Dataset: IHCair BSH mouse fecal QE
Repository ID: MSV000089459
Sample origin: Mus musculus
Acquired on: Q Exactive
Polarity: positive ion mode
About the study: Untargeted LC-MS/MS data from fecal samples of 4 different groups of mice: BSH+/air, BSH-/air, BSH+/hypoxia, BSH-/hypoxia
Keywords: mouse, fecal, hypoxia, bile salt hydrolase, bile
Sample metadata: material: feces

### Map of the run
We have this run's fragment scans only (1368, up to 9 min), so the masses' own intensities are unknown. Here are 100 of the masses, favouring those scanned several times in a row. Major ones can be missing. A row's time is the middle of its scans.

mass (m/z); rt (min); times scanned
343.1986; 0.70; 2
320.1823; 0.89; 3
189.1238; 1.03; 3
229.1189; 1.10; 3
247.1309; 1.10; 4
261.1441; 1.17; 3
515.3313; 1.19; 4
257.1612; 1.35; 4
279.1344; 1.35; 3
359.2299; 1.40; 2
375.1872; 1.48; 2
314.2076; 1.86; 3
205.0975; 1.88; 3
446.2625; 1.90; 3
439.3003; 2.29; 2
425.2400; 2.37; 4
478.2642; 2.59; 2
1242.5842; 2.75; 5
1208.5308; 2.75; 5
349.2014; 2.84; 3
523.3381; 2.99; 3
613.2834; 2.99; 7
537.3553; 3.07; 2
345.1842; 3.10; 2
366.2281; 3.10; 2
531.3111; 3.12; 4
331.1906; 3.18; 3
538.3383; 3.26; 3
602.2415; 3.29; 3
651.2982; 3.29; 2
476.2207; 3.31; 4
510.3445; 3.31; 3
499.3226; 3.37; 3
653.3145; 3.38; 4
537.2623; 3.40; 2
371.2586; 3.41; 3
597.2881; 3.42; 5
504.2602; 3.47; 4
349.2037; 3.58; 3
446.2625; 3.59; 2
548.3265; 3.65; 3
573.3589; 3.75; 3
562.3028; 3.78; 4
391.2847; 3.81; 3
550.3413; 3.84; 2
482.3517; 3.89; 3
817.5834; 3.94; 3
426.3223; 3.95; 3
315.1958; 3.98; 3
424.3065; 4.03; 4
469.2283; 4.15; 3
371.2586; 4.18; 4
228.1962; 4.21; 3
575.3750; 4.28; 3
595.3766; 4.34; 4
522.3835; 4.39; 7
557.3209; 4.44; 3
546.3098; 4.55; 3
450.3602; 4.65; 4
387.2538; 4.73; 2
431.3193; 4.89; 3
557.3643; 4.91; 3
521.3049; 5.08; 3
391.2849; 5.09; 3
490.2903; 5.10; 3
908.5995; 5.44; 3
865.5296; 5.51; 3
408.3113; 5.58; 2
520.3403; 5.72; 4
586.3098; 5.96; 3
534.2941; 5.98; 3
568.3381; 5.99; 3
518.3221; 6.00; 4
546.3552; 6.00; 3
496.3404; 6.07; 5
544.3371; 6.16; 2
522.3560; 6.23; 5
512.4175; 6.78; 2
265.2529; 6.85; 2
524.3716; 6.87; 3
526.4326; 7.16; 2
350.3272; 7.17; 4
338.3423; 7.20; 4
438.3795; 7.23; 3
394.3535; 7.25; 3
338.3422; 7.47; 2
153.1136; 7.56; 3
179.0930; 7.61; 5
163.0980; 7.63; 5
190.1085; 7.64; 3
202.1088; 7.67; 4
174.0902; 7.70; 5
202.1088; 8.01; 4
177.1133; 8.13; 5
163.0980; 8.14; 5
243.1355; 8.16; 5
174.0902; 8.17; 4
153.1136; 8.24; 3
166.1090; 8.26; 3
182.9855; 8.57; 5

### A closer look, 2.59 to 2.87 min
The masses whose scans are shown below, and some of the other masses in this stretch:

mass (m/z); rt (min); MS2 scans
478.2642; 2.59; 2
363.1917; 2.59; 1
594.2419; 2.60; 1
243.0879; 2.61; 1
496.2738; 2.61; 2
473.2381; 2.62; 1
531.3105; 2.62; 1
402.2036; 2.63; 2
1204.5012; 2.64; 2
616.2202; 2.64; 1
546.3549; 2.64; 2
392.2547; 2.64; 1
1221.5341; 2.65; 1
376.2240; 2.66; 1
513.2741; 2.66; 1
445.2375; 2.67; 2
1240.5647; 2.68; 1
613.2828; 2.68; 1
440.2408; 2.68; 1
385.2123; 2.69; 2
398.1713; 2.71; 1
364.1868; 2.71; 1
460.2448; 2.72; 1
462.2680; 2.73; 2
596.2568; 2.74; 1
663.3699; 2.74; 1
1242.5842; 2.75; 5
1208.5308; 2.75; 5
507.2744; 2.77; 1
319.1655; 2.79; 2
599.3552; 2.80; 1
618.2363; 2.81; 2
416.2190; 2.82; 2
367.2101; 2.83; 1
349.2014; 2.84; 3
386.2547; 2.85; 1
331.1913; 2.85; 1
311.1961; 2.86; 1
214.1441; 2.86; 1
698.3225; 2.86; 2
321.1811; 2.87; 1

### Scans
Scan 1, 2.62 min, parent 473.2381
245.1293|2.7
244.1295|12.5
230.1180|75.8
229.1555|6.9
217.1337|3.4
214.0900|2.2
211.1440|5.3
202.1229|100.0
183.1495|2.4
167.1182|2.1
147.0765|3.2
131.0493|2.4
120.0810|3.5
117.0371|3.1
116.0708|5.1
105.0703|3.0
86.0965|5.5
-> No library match. No confident formula. Low-mass fragments fit 116.0708 C5H10NO2+, 86.0965 C5H12N+.

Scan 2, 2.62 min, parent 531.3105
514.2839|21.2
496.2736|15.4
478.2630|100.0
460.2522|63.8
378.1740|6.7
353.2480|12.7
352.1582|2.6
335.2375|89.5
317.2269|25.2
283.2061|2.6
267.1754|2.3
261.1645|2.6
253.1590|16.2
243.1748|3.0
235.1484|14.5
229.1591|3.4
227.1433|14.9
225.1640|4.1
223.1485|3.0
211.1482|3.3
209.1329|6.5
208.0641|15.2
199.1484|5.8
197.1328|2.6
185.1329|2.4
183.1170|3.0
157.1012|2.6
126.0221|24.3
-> Ion C26H47N2O7S+, likely [M+NH4]+ of C26H43NO7S; structure open. Class: Steroids and steroid derivatives.
Peaks:
  514.2839: C26H44NO7S+ (NH3 lost)
  496.2736: C26H42NO6S+ (H2O + NH3 lost)
  478.2630: C26H40NO5S+ (2 H2O + NH3 lost)
  460.2522: C26H38NO4S+
  227.1433: C16H19O+
  225.1640: C17H21+
  208.0641: C7H14NO4S+
  199.1484: C15H19+
  126.0221: C2H8NO3S+
Candidates for C26H43NO7S [M+NH4]+, with the chance of each:
  7-oxo-taurodeoxycholate, CC(CCC(=O)NCCS(=O)(=O)O)C1CCC2C3C(=O)CC4CC(O)CCC4(C)C3CC(O)C12C 0.44
  other 0.56

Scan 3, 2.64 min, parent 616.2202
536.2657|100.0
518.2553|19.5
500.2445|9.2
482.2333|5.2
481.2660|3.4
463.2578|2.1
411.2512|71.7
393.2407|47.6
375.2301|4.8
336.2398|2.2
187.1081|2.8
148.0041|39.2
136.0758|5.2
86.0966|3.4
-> Ion C26H43NNaO10S2+, likely [M+Na]+ of C26H43NO10S2; structure open. Class: Steroids and steroid derivatives.
Peaks:
  536.2657: C26H43NNaO7S+ (SO3 lost)
  518.2553: C26H41NNaO6S+ (H2O4S lost)
  411.2512: C24H36NaO4+
  136.0758: C8H10NO+
Candidates for C26H43NO10S2 [M+Na]+, with the chance of each:
  CC(CCC(=O)NCCS(=O)(=O)O)C1CCC2C3C(=O)CC4CC(OS(=O)(=O)O)CCC4(C)C3CC(O)C12C (in silico) 0.07
  CC(CCC(=O)NCCS(=O)(=O)O)C1CCC2C3C(OS(=O)(=O)O)CC4CC(=O)CCC4(C)C3CC(O)C12C (in silico) 0.04
  other 0.89

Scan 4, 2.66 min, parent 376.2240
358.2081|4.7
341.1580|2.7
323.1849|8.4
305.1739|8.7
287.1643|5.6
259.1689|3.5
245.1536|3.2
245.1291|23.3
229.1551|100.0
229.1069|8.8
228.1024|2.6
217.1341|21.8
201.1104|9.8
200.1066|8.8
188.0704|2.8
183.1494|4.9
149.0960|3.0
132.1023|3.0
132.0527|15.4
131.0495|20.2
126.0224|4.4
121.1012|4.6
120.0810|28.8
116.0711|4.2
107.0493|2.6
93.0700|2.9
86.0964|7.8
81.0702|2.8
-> Ion C20H30N3O4+, likely [M+H]+ of C20H29N3O4; structure open.
Peaks:
  287.1643: C18H23O3+ (C2H7N3O lost)
  245.1291: C14H17N2O2+
  229.1551: C11H21N2O3+
  217.1341: C13H17N2O+
  200.1066: C13H14NO+
  183.1494: C10H19N2O+
  131.0495: C9H7O+
  121.1012: C9H13+
  120.0810: C8H10N+
  116.0711: C5H10NO2+
  86.0964: C5H12N+
Candidates for C20H29N3O4 [M+H]+, with the chance of each:
  Phe-Pro-Ile, CCC(C)C(NC(=O)C1CCCN1C(=O)C(N)Cc1ccccc1)C(=O)O 0.40
  CC(C)C(NC(=O)C1CCN(C(=O)C(N)Cc2ccccc2)CC1)C(=O)O 0.10
  other 0.50

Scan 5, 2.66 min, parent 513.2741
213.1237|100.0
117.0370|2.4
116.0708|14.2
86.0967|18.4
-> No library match. Candidate ion formulas, none certain: C24H41N4O6S+ 0.14. Low-mass fragments fit 116.0708 C5H10NO2+, 86.0967 C5H12N+. Possible markers: 86.0967 (leucine or isoleucine immonium).

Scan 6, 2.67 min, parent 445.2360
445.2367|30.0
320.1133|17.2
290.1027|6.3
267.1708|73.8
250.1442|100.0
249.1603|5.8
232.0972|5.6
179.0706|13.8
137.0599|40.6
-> Ion C24H33N2O6+, likely [M+H]+ of C24H32N2O6; structure open. Class: Phenols.
Peaks:
  445.2367: C24H33N2O6+ (precursor)
  320.1133: C16H18NO6+
  290.1027: C15H16NO5+
  267.1708: C14H23N2O3+
  250.1442: C14H20NO3+
  249.1603: C14H21N2O2+
  232.0972: C13H14NO3+
  179.0706: C10H11O3+
  137.0599: C8H9O2+
Candidates for C24H32N2O6 [M+H]+, with the chance of each:
  JBIR-94, COc1cc(CCC(=O)NCCCCNC(=O)CCc2ccc(O)c(OC)c2)ccc1O 0.50
  COc1ccc(CCC(=O)NCCCCNC(=O)CCc2ccc(OC)c(O)c2)cc1O (in silico) 0.05
  other 0.45

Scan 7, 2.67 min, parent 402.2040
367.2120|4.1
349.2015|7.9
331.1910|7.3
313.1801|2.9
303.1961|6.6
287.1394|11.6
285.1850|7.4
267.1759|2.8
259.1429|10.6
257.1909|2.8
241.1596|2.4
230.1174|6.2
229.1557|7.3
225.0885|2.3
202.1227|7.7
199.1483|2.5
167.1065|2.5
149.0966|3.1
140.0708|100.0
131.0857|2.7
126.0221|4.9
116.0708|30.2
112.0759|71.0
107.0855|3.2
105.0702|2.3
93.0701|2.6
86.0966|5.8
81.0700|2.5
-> Ion C21H28N3O5+, likely [M+H]+ of C21H27N3O5; structure open.
Peaks:
  331.1910: C20H27O4+ (CHN3O lost)
  303.1961: C19H27O3+ (C2HN3O2 lost)
  287.1394: C16H19N2O3+
  285.1850: C19H25O2+
  230.1174: C14H16NO2+
  229.1557: C11H21N2O3+
  202.1227: C13H16NO+
  140.0708: C7H10NO2+
  116.0708: C5H10NO2+
  112.0759: C6H10NO+
  86.0966: C5H12N+
Candidates for C21H27N3O5 [M+H]+, with the chance of each:
  CC(=O)N1CCCC1C(=O)NC(Cc1ccccc1)C(=O)N1CCCC1C(=O)O (in silico) 0.22
  other 0.78

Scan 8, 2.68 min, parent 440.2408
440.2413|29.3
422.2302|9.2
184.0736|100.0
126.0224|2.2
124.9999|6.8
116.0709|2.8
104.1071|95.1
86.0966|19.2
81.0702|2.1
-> Tentatively the lipid PC 11:0 (C19H38NO8P, [M+H]+).
Peaks:
  440.2413: C19H39NO8P+ (precursor)
  422.2302: C19H37NO7P+ (H2O lost)
  184.0736: C5H15NO4P+
  124.9999: C2H6O4P+
  104.1071: C5H14NO+
  86.0966: C5H12N+

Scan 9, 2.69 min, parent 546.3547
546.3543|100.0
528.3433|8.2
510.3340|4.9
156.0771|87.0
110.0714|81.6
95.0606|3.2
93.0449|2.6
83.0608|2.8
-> Ion C30H48N3O6+, likely [M+H]+ of C30H47N3O6; structure open. Class: Steroids and steroid derivatives.
Peaks:
  546.3543: C30H48N3O6+ (precursor)
  528.3433: C30H46N3O5+ (H2O lost)
  510.3340: C30H44N3O4+ (2 H2O lost)
  156.0771: C6H10N3O2+
  110.0714: C5H8N3+
Candidates for C30H47N3O6 [M+H]+, with the chance of each:
  His-CA, CC(CCC(=O)NC(Cc1cnc[nH]1)C(=O)O)C1CCC2C3C(O)CC4CC(O)CCC4(C)C3CC(O)C12C 0.14
  His-bMCA, CC(CCC(=O)NC(Cc1cnc[nH]1)C(=O)O)C1CCC2C3C(O)C(O)C4CC(O)CCC4(C)C3CCC12C (in silico) 0.08
  other 0.78

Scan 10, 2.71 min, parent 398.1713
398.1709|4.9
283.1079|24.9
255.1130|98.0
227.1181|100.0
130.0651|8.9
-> Ion C21H24N3O5+, likely [M+H]+ of C21H23N3O5; structure open. Class: Carboxylic acids and derivatives.
Peaks:
  398.1709: C21H24N3O5+ (precursor)
  283.1079: C16H15N2O3+
  255.1130: C15H15N2O2+
  227.1181: C14H15N2O+
  130.0651: C9H8N+

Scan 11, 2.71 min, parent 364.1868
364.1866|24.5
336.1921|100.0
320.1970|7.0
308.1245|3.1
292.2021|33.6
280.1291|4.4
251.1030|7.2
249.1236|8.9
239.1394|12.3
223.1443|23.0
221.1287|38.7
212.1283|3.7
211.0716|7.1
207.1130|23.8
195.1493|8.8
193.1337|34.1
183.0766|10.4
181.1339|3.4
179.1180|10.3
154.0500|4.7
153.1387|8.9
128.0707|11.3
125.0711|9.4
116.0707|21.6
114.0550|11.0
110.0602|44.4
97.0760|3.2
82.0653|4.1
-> The ion is C18H26N3O5+.
Peaks:
  364.1866: C18H26N3O5+ (precursor)
  336.1921: C17H26N3O4+ (CO lost)
  320.1970: C17H26N3O3+ (CO2 lost)
  292.2021: C16H26N3O2+ (C2O3 lost)
  280.1291: C13H18N3O4+ (C5H8O lost)
  251.1030: C12H15N2O4+
  249.1236: C13H17N2O3+
  239.1394: C12H19N2O3+
  223.1443: C12H19N2O2+
  221.1287: C12H17N2O2+
  211.0716: C9H11N2O4+
  207.1130: C11H15N2O2+
  195.1493: C11H19N2O+
  193.1337: C11H17N2O+
  183.0766: C8H11N2O3+
  179.1180: C10H15N2O+
  154.0500: C7H8NO3+
  153.1387: C9H17N2+
  128.0707: C6H10NO2+
  125.0711: C6H9N2O+
  116.0707: C5H10NO2+
  114.0550: C5H8NO2+
  110.0602: C6H8NO+
  82.0653: C5H8N+

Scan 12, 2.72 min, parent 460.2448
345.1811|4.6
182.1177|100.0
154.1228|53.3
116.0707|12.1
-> Ion formula probably C22H35N3NaO6+. This ion alone may not settle the call.
Peaks:
  345.1811: C19H25N2O4+
  182.1177: C10H16NO2+
  154.1228: C9H16NO+
  116.0707: C5H10NO2+

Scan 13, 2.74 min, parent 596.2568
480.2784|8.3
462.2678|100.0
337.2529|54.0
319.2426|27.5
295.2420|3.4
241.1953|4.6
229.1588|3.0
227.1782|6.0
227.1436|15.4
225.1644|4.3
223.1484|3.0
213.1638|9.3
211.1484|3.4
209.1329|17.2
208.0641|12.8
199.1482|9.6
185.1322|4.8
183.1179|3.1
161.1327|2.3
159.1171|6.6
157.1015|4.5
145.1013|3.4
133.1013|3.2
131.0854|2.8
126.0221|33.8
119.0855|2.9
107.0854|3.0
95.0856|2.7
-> The ion is C26H46NO10S2+.
Peaks:
  337.2529: C24H33O+
  319.2426: C24H31+
  241.1953: C18H25+
  227.1436: C16H19O+
  225.1644: C17H21+
  213.1638: C16H21+
  209.1329: C16H17+
  208.0641: C7H14NO4S+
  199.1482: C15H19+
  185.1322: C14H17+
  159.1171: C12H15+
  157.1015: C12H13+
  126.0221: C2H8NO3S+

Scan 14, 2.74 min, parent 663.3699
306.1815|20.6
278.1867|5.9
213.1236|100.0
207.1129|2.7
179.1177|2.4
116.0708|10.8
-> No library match. Candidate ion formulas, none certain: C31H55N2O13+ 0.09. Low-mass fragments fit 116.0708 C5H10NO2+.

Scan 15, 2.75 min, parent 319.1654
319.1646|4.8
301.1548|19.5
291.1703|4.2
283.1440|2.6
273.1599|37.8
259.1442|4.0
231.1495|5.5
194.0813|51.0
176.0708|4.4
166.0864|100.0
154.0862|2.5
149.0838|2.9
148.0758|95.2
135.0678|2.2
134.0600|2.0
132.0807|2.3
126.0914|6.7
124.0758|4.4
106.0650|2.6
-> Ion C17H23N2O4+, likely [M+H]+ of C17H22N2O4; structure open.
Peaks:
  319.1646: C17H23N2O4+ (precursor)
  301.1548: C17H21N2O3+ (H2O lost)
  291.1703: C16H23N2O3+ (CO lost)
  273.1599: C16H21N2O2+ (CH2O2 lost)
  259.1442: C15H19N2O2+ (C2H4O2 lost)
  231.1495: C14H19N2O+ (C3H4O3 lost)
  194.0813: C10H12NO3+
  176.0708: C10H10NO2+
  166.0864: C9H12NO2+
  148.0758: C9H10NO+
  126.0914: C7H12NO+
  124.0758: C7H10NO+

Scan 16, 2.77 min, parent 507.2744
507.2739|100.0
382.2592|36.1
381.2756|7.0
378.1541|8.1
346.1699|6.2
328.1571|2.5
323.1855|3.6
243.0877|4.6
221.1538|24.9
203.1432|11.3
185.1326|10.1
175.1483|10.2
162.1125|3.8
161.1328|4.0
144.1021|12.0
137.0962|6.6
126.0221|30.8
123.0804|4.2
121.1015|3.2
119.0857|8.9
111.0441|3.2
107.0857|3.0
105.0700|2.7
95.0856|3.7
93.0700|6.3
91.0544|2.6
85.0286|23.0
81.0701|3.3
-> Ion C23H43N2O8S+, likely [M+H]+ of C23H42N2O8S; structure open.
Peaks:
  507.2739: C23H43N2O8S+ (precursor)
  382.2592: C21H36NO5+
  381.2756: C21H37N2O4+
  346.1699: C16H28NO5S+
  328.1571: C16H26NO4S+
  323.1855: C18H27O5+
  243.0877: C11H15O6+
  221.1538: C14H21O2+
  203.1432: C14H19O+
  185.1326: C14H17+
  175.1483: C13H19+
  162.1125: C7H16NO3+
  161.1328: C12H17+
  144.1021: C7H14NO2+
  137.0962: C9H13O+
  126.0221: C2H8NO3S+
  123.0804: C8H11O+
  121.1015: C9H13+
  119.0857: C9H11+
  111.0441: C6H7O2+
  107.0857: C8H11+
  105.0700: C8H9+
  95.0856: C7H11+
  93.0700: C7H9+
  91.0544: C7H7+
  85.0286: C4H5O2+
  81.0701: C6H9+
Candidates for C23H42N2O8S [M+H]+, with the chance of each:
  C[N+](C)(C)CC(CC(=O)[O-])OC(=O)CCCCCCCC=CCCCC(=O)NCCS(=O)(=O)O (in silico) 0.11
  other 0.89

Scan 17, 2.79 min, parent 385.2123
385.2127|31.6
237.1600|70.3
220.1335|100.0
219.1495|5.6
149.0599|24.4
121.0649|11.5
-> The ion is C22H29N2O4+.
Peaks:
  385.2127: C22H29N2O4+ (precursor)
  237.1600: C13H21N2O2+
  220.1335: C13H18NO2+
  219.1495: C13H19N2O+
  149.0599: C9H9O2+
  121.0649: C8H9O+

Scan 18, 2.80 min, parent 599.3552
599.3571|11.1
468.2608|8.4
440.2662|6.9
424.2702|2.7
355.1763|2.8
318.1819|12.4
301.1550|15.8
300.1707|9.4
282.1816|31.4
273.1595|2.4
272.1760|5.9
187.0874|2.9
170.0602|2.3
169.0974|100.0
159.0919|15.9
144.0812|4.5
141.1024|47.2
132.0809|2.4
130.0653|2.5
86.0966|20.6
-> Tentatively CCC(C)C(NC(=O)C(C)NC(=O)C1CCCN1C(=O)C(N)Cc1c[nH]c2ccccc12)C(=O)NC(CC(C)C)C(=O)O or a related isomer (C31H46N6O6, [M+H]+). Class: Polypeptides.
Peaks:
  599.3571: C31H47N6O6+ (precursor)
  468.2608: C25H34N5O4+
  440.2662: C24H34N5O3+
  318.1819: C17H24N3O3+
  301.1550: C17H21N2O3+
  300.1707: C17H22N3O2+
  282.1816: C14H24N3O3+
  272.1760: C16H22N3O+
  169.0974: C8H13N2O2+
  159.0919: C10H11N2+
  144.0812: C10H10N+
  141.1024: C7H13N2O+
  86.0966: C5H12N+

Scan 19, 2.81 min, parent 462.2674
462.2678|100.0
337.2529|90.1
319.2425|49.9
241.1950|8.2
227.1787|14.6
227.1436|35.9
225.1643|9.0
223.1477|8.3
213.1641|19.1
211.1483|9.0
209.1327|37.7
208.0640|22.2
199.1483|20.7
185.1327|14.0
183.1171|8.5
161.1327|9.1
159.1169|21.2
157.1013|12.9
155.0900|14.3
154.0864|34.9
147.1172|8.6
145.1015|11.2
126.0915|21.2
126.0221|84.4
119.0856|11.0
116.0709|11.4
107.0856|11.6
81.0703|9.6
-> Ion formula probably C26H40NO4S+.
Peaks:
  462.2678: C26H40NO4S+ (precursor)
  337.2529: C24H33O+
  319.2425: C24H31+
  241.1950: C18H25+
  227.1787: C17H23+
  227.1436: C16H19O+
  225.1643: C17H21+
  223.1477: C17H19+
  213.1641: C16H21+
  211.1483: C16H19+
  209.1327: C16H17+
  208.0640: C7H14NO4S+
  199.1483: C15H19+
  185.1327: C14H17+
  183.1171: C14H15+
  161.1327: C12H17+
  159.1169: C12H15+
  157.1013: C12H13+
  154.0864: C8H12NO2+
  147.1172: C11H15+
  145.1015: C11H13+
  126.0915: C7H12NO+
  126.0221: C2H8NO3S+
  119.0856: C9H11+
  116.0709: C5H10NO2+
  107.0856: C8H11+
  81.0703: C6H9+

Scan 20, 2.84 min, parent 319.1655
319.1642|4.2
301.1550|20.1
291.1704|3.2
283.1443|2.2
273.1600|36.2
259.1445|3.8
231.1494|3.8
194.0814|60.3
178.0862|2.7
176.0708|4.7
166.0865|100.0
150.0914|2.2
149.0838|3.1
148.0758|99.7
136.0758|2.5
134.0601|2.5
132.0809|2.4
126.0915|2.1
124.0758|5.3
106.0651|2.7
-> Ion C17H23N2O4+, likely [M+H]+ of C17H22N2O4; structure open.
Peaks:
  319.1642: C17H23N2O4+ (precursor)
  301.1550: C17H21N2O3+ (H2O lost)
  273.1600: C16H21N2O2+ (CH2O2 lost)
  194.0814: C10H12NO3+
  176.0708: C10H10NO2+
  166.0865: C9H12NO2+
  148.0758: C9H10NO+
  124.0758: C7H10NO+

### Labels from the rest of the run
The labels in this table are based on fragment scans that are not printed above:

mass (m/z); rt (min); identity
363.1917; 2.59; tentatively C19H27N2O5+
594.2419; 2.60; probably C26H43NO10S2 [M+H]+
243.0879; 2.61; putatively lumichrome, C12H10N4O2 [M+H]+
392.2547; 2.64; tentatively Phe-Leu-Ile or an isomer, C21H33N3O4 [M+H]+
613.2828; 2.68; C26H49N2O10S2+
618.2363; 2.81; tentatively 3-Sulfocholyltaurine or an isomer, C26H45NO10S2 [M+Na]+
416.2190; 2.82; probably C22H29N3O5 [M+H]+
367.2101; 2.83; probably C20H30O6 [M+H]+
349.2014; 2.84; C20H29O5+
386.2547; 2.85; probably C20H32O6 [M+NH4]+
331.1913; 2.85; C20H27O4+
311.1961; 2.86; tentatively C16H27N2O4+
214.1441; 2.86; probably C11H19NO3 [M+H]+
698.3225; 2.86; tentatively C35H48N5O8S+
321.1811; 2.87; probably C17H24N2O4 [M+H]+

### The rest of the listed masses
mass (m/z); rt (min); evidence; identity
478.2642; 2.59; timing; probably [M+H-2H2O]+ of the molecule that gives 531.3105 (C26H43NO7S)
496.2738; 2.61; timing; probably [M+H-H2O]+ of the molecule that gives 531.3105 (C26H43NO7S)
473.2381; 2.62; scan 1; not assigned
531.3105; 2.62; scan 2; probably C26H43NO7S [M+NH4]+
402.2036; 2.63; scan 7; probably C21H27N3O5 [M+H]+
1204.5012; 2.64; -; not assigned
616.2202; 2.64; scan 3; probably C26H43NO10S2 [M+Na]+
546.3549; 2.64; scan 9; probably C30H47N3O6 [M+H]+
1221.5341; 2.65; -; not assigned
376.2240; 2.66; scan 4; probably C20H29N3O4 [M+H]+
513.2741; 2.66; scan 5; not assigned
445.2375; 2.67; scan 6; probably C24H32N2O6 [M+H]+
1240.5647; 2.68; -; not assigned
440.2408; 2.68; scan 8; tentatively PC 11:0, C19H38NO8P [M+H]+
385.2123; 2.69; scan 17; C22H29N2O4+
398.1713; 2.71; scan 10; probably C21H23N3O5 [M+H]+
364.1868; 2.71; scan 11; C18H26N3O5+
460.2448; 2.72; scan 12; tentatively C22H35N3NaO6+
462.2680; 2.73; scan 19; tentatively C26H40NO4S+
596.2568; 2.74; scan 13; C26H46NO10S2+
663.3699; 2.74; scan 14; not assigned
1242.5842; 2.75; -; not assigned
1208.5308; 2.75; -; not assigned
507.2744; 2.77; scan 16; probably C23H42N2O8S [M+H]+
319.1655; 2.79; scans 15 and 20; probably C17H22N2O4 [M+H]+
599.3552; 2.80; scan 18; tentatively CCC(C)C(NC(=O)C(C)NC(=O)C1CCCN1C(=O)C(N)Cc1c[nH]c2ccccc12)C(=O)NC(CC(C)C)C(=O)O or an isomer, C31H46N6O6 [M+H]+

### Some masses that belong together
- At 2.62 min, 3 masses probably come from one molecule, C26H43NO7S: 531.3105 [M+NH4]+, 496.2738 [M+H-H2O]+ and 478.2642 [M+H-2H2O]+.